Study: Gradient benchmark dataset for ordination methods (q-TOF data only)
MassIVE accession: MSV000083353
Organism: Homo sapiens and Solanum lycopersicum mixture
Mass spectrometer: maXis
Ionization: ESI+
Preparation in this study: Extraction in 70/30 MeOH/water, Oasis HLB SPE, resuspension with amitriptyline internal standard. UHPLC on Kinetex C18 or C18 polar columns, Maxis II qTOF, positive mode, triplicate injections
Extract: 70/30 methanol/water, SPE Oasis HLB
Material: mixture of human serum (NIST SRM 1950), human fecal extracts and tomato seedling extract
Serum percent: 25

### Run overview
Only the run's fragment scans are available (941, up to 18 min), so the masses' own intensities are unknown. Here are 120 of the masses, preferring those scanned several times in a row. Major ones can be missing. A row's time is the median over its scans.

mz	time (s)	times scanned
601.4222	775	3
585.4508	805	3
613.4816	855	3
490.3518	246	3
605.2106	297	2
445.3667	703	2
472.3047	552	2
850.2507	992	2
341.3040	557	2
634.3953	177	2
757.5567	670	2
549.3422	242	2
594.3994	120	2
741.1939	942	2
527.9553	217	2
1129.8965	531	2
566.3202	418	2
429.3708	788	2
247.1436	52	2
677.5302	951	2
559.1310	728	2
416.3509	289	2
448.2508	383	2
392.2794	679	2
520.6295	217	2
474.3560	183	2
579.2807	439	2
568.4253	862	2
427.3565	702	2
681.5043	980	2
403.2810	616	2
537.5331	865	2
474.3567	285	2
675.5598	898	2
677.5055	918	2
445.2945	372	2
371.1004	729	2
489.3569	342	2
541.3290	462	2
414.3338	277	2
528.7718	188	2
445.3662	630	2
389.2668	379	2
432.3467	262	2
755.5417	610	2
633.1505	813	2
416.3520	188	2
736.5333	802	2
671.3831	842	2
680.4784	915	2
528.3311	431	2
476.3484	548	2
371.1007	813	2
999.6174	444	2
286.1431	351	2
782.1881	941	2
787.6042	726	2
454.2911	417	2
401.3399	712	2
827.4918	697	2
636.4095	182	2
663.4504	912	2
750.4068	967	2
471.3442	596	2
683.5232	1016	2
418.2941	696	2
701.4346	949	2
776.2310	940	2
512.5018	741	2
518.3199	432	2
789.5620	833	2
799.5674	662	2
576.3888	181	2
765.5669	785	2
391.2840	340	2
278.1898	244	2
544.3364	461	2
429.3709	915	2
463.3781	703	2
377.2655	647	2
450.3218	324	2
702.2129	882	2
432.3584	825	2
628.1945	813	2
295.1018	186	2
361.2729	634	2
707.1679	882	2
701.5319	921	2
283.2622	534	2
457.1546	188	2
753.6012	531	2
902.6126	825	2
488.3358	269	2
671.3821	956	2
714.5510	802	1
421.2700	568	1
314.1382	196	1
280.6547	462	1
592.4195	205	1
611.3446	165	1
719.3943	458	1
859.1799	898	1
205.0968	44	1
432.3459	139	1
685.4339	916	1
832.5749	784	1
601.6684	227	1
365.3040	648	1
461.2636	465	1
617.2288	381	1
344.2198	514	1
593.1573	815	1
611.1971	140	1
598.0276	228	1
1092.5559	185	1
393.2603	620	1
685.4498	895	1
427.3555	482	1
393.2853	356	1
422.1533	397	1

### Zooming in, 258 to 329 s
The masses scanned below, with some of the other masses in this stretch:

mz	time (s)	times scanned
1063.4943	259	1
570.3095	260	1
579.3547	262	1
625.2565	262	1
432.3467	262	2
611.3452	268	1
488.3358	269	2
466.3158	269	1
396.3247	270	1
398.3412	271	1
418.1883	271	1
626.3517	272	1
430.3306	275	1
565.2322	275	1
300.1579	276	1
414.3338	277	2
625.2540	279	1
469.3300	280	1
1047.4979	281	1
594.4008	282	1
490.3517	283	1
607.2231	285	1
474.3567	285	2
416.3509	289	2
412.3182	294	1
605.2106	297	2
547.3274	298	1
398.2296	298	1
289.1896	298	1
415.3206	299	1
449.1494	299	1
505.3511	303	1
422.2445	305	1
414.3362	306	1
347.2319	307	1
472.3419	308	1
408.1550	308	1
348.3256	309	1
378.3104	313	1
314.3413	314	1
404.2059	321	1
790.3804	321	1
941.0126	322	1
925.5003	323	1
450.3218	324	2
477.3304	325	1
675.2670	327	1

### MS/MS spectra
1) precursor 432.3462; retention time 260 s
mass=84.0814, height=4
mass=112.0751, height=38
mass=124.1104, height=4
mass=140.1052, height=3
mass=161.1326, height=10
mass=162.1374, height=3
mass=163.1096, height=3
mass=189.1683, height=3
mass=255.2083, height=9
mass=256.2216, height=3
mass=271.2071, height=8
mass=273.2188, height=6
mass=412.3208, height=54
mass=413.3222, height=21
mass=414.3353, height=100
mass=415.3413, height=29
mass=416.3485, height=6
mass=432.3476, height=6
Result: Tentatively CC1CNC2C(C)C3C(CC4C5CCC6CC(O)CCC6(C)C5CCC43C)OC2(O)C1 or a related isomer (C27H45NO3, [M+H]+). A better scan would help confirm this.
Peak formulas, by exact mass:
  84.0814 C5H10N+
  112.0751 C6H10NO+
  161.1326 C12H17+
  414.3353 C27H44NO2+ (loss of H2O)
  432.3476 precursor
Chance of each structure for C27H45NO3 [M+H]+:
  CC1CNC2C(C)C3C(CC4C5CCC6CC(O)CCC6(C)C5CCC43C)OC2(O)C1 (0.32)
  CC1CNC2(CC1O)OC1CC3C4CCC5CC(O)CCC5(C)C4CCC3(C)C1C2C (0.05)
  Peimine, CC1CCC2N(C1)CC1C3CC4C(CC(O)C5CC(O)CCC54C)C3CCC1C2(C)O (0.03)
  none of these (0.60)

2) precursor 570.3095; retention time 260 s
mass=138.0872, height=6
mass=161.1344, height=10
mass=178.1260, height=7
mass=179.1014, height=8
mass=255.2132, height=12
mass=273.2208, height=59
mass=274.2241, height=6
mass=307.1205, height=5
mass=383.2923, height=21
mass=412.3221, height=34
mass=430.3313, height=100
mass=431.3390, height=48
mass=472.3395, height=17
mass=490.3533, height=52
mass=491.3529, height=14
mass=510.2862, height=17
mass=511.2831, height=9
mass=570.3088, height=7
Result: Tentative composition C29H48NO8S+.
Peak formulas, by exact mass:
  178.1260 C8H20NOS+
  255.2132 C16H31S+
  273.2208 C19H29O+
  307.1205 C13H23O6S+
  383.2923 C26H39O2+
  430.3313 C27H44NO3+
  431.3390 C27H45NO3+•
  472.3395 C29H46NO4+ (loss of H2O4S)
  490.3533 C29H48NO5+ (loss of SO3)
  510.2862 C27H44NO6S+ (loss of C2H4O2)
  570.3088 precursor

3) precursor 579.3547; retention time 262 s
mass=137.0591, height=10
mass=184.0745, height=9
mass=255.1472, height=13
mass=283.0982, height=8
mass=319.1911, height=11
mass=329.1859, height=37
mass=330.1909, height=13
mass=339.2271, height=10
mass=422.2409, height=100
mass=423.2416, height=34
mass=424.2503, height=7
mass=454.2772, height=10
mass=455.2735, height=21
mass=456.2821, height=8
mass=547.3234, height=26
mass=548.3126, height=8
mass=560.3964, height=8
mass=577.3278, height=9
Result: Tentative composition C33H47N4O5+.
Peak formulas, by exact mass:
  137.0591 C8H9O2+
  255.1472 C13H21NO4+•
  283.0982 C18H11N4+
  329.1859 C19H25N2O3+
  339.2271 C18H31N2O4+
  422.2409 C25H32N3O3+
  548.3126 C32H42N3O5+ (loss of CH5N)

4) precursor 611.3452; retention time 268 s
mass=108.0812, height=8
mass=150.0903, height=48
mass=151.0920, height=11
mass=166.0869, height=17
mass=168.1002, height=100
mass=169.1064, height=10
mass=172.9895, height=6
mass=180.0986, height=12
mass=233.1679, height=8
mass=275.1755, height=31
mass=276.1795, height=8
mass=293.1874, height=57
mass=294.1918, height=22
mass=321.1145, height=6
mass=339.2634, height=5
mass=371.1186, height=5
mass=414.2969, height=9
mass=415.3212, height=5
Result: Likely formula C33H46N4O7 ([M+H]+, ion C33H47N4O7+).
Peak formulas, by exact mass:
  108.0812 C7H10N+
  150.0903 C9H12NO+
  168.1002 C7H12N4O+•
  275.1755 C16H23N2O2+
  293.1874 C19H23N3+•
  339.2634 C19H35N2O3+
  415.3212 C27H43O3+

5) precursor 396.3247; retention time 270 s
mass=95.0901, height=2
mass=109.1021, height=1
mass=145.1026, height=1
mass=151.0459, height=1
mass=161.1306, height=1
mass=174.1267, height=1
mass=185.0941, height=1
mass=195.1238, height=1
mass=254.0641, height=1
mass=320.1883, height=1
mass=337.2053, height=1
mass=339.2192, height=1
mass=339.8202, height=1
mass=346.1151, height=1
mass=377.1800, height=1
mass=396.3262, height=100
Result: The ion is C27H42NO+. A better scan would help confirm this.

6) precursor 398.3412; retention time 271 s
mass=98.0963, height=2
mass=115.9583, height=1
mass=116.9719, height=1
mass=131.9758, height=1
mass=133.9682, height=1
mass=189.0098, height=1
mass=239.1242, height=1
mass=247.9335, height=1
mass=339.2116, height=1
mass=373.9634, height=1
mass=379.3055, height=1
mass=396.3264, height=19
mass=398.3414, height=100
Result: The ion is C27H44NO+. A better scan would help confirm this.

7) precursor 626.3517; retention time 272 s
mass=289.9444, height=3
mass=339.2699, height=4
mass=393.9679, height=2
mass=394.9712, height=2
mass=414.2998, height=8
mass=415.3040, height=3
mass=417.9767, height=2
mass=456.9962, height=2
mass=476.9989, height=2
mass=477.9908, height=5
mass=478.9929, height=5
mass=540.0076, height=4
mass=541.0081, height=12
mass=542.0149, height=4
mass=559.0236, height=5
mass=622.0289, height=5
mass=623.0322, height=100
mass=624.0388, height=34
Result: The ion is C32H52NO11+. Some main peaks are unassigned, so the spectrum may be mixed.

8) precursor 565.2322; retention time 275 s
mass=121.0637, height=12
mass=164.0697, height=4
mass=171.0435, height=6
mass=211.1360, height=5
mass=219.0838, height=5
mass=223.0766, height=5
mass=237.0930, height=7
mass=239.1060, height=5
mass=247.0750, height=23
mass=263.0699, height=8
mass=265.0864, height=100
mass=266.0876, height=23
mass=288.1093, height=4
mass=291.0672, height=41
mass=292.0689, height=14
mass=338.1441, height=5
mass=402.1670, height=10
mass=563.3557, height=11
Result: Tentatively O=C(C=Cc1ccc2c(c1)C(C(=O)NCCc1ccc(O)cc1)C(c1ccc(O)cc1)O2)NCCc1ccc(O)cc1 or a related isomer (C34H32N2O6, [M+H]+). Class: 2-arylbenzofuran flavonoids.
Peak formulas, by exact mass:
  121.0637 C8H9O+
  164.0697 C9H10NO2+
  171.0435 C11H7O2+
  239.1060 C16H15O2+
  247.0750 C17H11O2+
  263.0699 C17H11O3+
  265.0864 C17H13O3+
  402.1670 C25H24NO4+
Chance of each structure for C34H32N2O6 [M+H]+:
  O=C(C=Cc1ccc2c(c1)C(C(=O)NCCc1ccc(O)cc1)C(c1ccc(O)cc1)O2)NCCc1ccc(O)cc1 (0.48)
  none of these (0.52)

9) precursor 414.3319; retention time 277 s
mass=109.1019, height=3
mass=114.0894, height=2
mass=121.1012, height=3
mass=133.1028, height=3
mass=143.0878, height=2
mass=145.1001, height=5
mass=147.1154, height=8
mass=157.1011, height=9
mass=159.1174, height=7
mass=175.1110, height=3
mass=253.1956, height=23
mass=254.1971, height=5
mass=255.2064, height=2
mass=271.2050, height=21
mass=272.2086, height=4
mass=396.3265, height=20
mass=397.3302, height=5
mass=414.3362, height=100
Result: Small ions: 157.1011 C12H13+, 145.1001 C11H13+, 121.1012 C9H13+.

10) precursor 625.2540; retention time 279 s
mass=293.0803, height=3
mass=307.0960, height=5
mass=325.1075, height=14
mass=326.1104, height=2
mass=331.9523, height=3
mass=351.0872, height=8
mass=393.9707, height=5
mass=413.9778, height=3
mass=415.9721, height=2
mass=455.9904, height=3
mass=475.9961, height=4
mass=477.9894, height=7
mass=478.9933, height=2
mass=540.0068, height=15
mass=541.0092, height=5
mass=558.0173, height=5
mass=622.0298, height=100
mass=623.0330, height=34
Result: The ion is C36H37N2O8+. Some main peaks are unassigned, so the spectrum may be mixed.

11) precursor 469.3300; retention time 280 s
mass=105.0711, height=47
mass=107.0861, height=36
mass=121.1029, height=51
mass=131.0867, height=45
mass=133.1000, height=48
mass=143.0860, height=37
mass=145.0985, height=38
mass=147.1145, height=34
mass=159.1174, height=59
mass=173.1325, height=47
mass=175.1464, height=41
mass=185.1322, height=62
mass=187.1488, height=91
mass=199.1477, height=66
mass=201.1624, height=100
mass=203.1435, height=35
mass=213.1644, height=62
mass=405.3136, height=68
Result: The ion is C30H45O4+. Class: Prenol lipids. A better scan would help confirm this.
Peak formulas, by exact mass:
  107.0861 C8H11+
  133.1000 C10H13+
  143.0860 C11H11+
  159.1174 C12H15+
  173.1325 C13H17+
  185.1322 C14H17+
  199.1477 C15H19+
  201.1624 C15H21+
  203.1435 C14H19O+
  213.1644 C16H21+
  405.3136 C29H41O+ (loss of CH2O2 + H2O)
Chance of each structure for C30H46O5 [M+H-H2O]+:
  Quillaic acid, CC1(C)CCC2(C(=O)O)C(O)CC3(C)C(=CCC4C5(C)CCC(O)C(C)(C=O)C5CCC43C)C2C1 (0.10)
  none of these (0.90)

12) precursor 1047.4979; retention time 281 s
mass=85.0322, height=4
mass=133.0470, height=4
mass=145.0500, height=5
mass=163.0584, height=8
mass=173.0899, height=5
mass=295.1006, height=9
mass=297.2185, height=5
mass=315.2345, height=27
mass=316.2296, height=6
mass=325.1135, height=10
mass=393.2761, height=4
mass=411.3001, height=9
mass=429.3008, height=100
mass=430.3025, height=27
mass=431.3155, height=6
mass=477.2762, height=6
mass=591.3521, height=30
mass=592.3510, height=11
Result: Likely formula C50H78O23 ([M+H]+, ion C50H79O23+). Class: Steroids and steroid derivatives.
Peak formulas, by exact mass:
  145.0500 C6H9O4+
  295.1006 C11H19O9+
  325.1135 C12H21O10+
  429.3008 C27H41O4+
  431.3155 C27H43O4+
  477.2762 C34H37O2+
  591.3521 C33H51O9+

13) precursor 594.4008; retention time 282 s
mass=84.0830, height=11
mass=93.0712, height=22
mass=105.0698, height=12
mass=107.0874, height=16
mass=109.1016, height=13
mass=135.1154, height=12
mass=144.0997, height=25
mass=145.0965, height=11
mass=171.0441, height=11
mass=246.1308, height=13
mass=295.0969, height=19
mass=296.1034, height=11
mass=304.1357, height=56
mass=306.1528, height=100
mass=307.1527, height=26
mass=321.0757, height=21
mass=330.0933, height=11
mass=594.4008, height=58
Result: Small ions: 145.0965 C6H13N2O2+, 109.1016 C8H13+, 105.0698 C8H9+.

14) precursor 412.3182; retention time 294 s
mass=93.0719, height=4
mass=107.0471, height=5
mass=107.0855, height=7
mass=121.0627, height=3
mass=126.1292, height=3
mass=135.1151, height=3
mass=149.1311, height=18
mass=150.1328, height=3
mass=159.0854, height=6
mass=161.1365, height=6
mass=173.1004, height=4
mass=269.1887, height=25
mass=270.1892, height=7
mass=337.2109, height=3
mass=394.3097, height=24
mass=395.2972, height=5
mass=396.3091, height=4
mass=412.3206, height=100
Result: The ion is C27H42NO2+. A better scan would help confirm this.

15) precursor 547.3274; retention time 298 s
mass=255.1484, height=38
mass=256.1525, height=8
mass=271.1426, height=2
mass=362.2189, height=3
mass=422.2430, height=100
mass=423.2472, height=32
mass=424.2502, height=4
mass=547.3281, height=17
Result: Likely formula C32H42N4O4 ([M+H]+, ion C32H43N4O4+).
Peak formulas, by exact mass:
  255.1484 C16H19N2O+
  422.2430 C25H32N3O3+
  547.3281 precursor

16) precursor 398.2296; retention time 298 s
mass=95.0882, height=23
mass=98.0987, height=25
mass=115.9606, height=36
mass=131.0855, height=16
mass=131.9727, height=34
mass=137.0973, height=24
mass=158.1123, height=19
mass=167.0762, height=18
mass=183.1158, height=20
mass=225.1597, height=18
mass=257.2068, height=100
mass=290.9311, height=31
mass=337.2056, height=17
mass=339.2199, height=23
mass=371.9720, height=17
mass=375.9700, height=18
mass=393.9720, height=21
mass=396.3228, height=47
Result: Tentative composition C17H37NO7P+.

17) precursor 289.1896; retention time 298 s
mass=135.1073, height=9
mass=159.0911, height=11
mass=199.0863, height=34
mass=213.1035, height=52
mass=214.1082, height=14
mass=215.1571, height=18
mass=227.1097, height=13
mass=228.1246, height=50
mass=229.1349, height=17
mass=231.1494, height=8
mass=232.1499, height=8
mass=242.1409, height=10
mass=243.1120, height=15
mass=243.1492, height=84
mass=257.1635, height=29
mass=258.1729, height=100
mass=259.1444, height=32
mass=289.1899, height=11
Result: Precursor loses CH4O to 257.1635, C2H6O to 243.1492. Small ions: 159.0911 C10H11N2+.

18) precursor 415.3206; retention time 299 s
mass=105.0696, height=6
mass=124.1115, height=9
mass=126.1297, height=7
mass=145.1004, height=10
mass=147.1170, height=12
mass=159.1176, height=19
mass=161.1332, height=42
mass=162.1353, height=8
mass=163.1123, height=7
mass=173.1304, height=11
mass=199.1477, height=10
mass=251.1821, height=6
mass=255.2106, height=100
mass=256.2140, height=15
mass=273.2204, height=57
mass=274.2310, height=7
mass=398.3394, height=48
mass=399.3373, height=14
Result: The ion is C27H43O3+. A better scan would help confirm this.
Peak formulas, by exact mass:
  105.0696 C8H9+
  145.1004 C11H13+
  147.1170 C11H15+
  163.1123 C11H15O+
  199.1477 C15H19+
  255.2106 C19H27+
  273.2204 C19H29O+

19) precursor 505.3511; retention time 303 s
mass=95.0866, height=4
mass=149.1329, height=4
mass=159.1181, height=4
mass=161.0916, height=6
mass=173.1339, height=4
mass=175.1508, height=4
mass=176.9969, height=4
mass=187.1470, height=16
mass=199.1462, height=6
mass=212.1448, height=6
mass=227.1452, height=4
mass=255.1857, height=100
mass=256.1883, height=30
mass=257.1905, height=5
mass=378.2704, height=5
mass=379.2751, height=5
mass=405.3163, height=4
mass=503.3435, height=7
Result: The ion is C30H49O6+. A better scan would help confirm this. Some main peaks are unassigned, so the spectrum may be mixed.

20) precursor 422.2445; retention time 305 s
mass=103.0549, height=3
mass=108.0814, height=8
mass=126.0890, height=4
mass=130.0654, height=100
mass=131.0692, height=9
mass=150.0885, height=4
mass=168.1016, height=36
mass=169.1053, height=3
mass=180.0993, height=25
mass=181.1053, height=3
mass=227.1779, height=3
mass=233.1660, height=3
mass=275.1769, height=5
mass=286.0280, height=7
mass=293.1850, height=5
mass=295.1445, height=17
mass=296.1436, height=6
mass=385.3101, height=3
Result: Likely formula C25H31N3O3 ([M+H]+, ion C25H32N3O3+).
Peak formulas, by exact mass:
  108.0814 C7H10N+
  130.0654 C9H8N+
  168.1016 C9H14NO2+
  293.1850 C16H25N2O3+
  295.1445 C18H19N2O2+
  296.1436 C22H18N+

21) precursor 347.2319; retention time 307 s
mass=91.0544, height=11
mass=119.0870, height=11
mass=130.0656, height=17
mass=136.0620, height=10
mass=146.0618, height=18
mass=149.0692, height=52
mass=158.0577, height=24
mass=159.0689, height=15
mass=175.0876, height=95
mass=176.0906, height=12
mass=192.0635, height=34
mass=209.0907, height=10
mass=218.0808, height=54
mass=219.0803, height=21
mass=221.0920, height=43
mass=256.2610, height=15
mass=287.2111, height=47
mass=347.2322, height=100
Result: The ion is C20H31N2O3+. A better scan would help confirm this.

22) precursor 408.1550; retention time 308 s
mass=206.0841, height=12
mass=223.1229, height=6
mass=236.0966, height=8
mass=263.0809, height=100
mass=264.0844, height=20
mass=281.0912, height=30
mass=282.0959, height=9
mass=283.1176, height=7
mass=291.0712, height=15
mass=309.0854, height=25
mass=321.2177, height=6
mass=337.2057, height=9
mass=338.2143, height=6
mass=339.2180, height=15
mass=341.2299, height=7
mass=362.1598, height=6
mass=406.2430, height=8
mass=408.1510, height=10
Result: Likely formula C22H21N3O5 ([M+H]+, ion C22H22N3O5+). A better scan would help confirm this.
Peak formulas, by exact mass:
  206.0841 C14H10N2+•
  223.1229 C15H15N2+
  263.0809 C16H11N2O2+
  281.0912 C16H13N2O3+
  309.0854 C17H13N2O4+ (loss of C5H9NO)
  408.1510 precursor
Chance of each structure for C22H21N3O5 [M+H]+:
  CC(C)C(NC(=O)c1cc2c([nH]c3ccccc32)c(-c2ccc(CO)o2)n1)C(=O)O (in silico) (0.21)
  none of these (0.79)

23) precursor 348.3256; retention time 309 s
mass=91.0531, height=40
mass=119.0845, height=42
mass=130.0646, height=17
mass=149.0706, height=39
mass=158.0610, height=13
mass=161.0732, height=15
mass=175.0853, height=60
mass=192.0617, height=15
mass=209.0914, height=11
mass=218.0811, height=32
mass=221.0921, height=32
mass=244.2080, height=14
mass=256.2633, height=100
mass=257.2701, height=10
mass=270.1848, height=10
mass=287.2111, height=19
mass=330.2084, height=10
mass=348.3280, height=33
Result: Tentative composition C23H42NO+.

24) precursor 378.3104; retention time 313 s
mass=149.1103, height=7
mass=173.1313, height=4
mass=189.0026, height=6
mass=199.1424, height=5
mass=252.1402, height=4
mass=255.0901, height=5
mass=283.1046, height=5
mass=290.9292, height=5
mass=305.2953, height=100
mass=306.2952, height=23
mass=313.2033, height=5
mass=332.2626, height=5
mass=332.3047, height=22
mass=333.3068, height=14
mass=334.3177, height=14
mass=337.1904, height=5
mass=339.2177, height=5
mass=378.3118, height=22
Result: Precursor loses CH2O2 to 332.3047. Ranked ion formulas (unconfirmed): C22H40N3O2+, score 0.15.

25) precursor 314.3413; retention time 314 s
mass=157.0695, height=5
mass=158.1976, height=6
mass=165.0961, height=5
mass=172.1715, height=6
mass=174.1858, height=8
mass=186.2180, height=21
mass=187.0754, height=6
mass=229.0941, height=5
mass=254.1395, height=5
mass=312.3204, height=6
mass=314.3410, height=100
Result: The ion is C20H44NO+. A better scan would help confirm this.

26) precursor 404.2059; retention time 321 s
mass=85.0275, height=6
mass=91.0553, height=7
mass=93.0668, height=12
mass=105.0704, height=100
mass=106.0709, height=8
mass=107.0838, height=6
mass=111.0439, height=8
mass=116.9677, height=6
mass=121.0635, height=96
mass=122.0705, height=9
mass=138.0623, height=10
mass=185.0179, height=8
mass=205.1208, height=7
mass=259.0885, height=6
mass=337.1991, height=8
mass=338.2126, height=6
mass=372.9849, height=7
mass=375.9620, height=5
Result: The ion is C22H30NO6+. A better scan would help confirm this.

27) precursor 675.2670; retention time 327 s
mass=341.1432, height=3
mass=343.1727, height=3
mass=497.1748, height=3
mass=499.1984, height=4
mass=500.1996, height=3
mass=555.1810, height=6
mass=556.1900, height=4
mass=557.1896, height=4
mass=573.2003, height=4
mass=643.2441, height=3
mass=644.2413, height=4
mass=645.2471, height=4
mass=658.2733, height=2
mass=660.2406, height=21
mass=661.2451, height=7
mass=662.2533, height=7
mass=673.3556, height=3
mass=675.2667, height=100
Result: Unassigned.

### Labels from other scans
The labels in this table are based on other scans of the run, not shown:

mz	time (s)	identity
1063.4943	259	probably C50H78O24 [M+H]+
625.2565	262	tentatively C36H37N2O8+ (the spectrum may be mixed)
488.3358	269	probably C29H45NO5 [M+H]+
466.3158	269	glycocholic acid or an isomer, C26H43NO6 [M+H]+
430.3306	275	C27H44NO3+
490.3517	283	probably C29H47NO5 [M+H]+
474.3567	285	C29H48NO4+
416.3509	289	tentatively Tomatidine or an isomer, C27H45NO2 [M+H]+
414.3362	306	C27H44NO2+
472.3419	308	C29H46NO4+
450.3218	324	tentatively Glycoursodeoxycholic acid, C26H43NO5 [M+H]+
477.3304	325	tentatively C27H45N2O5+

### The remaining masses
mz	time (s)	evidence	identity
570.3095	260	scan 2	tentatively C29H48NO8S+
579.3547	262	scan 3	tentatively C33H47N4O5+
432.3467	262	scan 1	tentatively CC1CNC2C(C)C3C(CC4C5CCC6CC(O)CCC6(C)C5CCC43C)OC2(O)C1 or an isomer, C27H45NO3 [M+H]+
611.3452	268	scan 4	probably C33H46N4O7 [M+H]+
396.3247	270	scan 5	probably C27H42NO+
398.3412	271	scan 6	probably C27H44NO+
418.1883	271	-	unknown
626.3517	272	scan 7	probably C32H52NO11+ (the spectrum may be mixed)
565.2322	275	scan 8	tentatively O=C(C=Cc1ccc2c(c1)C(C(=O)NCCc1ccc(O)cc1)C(c1ccc(O)cc1)O2)NCCc1ccc(O)cc1 or an isomer, C34H32N2O6 [M+H]+
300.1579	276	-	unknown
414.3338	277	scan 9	unknown
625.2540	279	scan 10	probably C36H37N2O8+ (the spectrum may be mixed)
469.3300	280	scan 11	probably C30H45O4+
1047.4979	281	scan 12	probably C50H78O23 [M+H]+
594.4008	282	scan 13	unknown
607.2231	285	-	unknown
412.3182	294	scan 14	probably C27H42NO2+
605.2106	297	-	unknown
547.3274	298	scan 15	probably C32H42N4O4 [M+H]+
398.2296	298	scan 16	tentatively C17H37NO7P+
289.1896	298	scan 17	unknown
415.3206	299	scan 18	probably C27H43O3+
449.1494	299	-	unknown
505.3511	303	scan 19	probably C30H49O6+ (the spectrum may be mixed)
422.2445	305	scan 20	probably C25H31N3O3 [M+H]+
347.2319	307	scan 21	probably C20H31N2O3+
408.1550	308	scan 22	probably C22H21N3O5 [M+H]+
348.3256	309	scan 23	tentatively C23H42NO+
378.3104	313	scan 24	unknown
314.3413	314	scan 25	probably C20H44NO+
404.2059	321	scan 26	probably C22H30NO6+
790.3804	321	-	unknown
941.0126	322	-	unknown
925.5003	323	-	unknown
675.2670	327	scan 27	unknown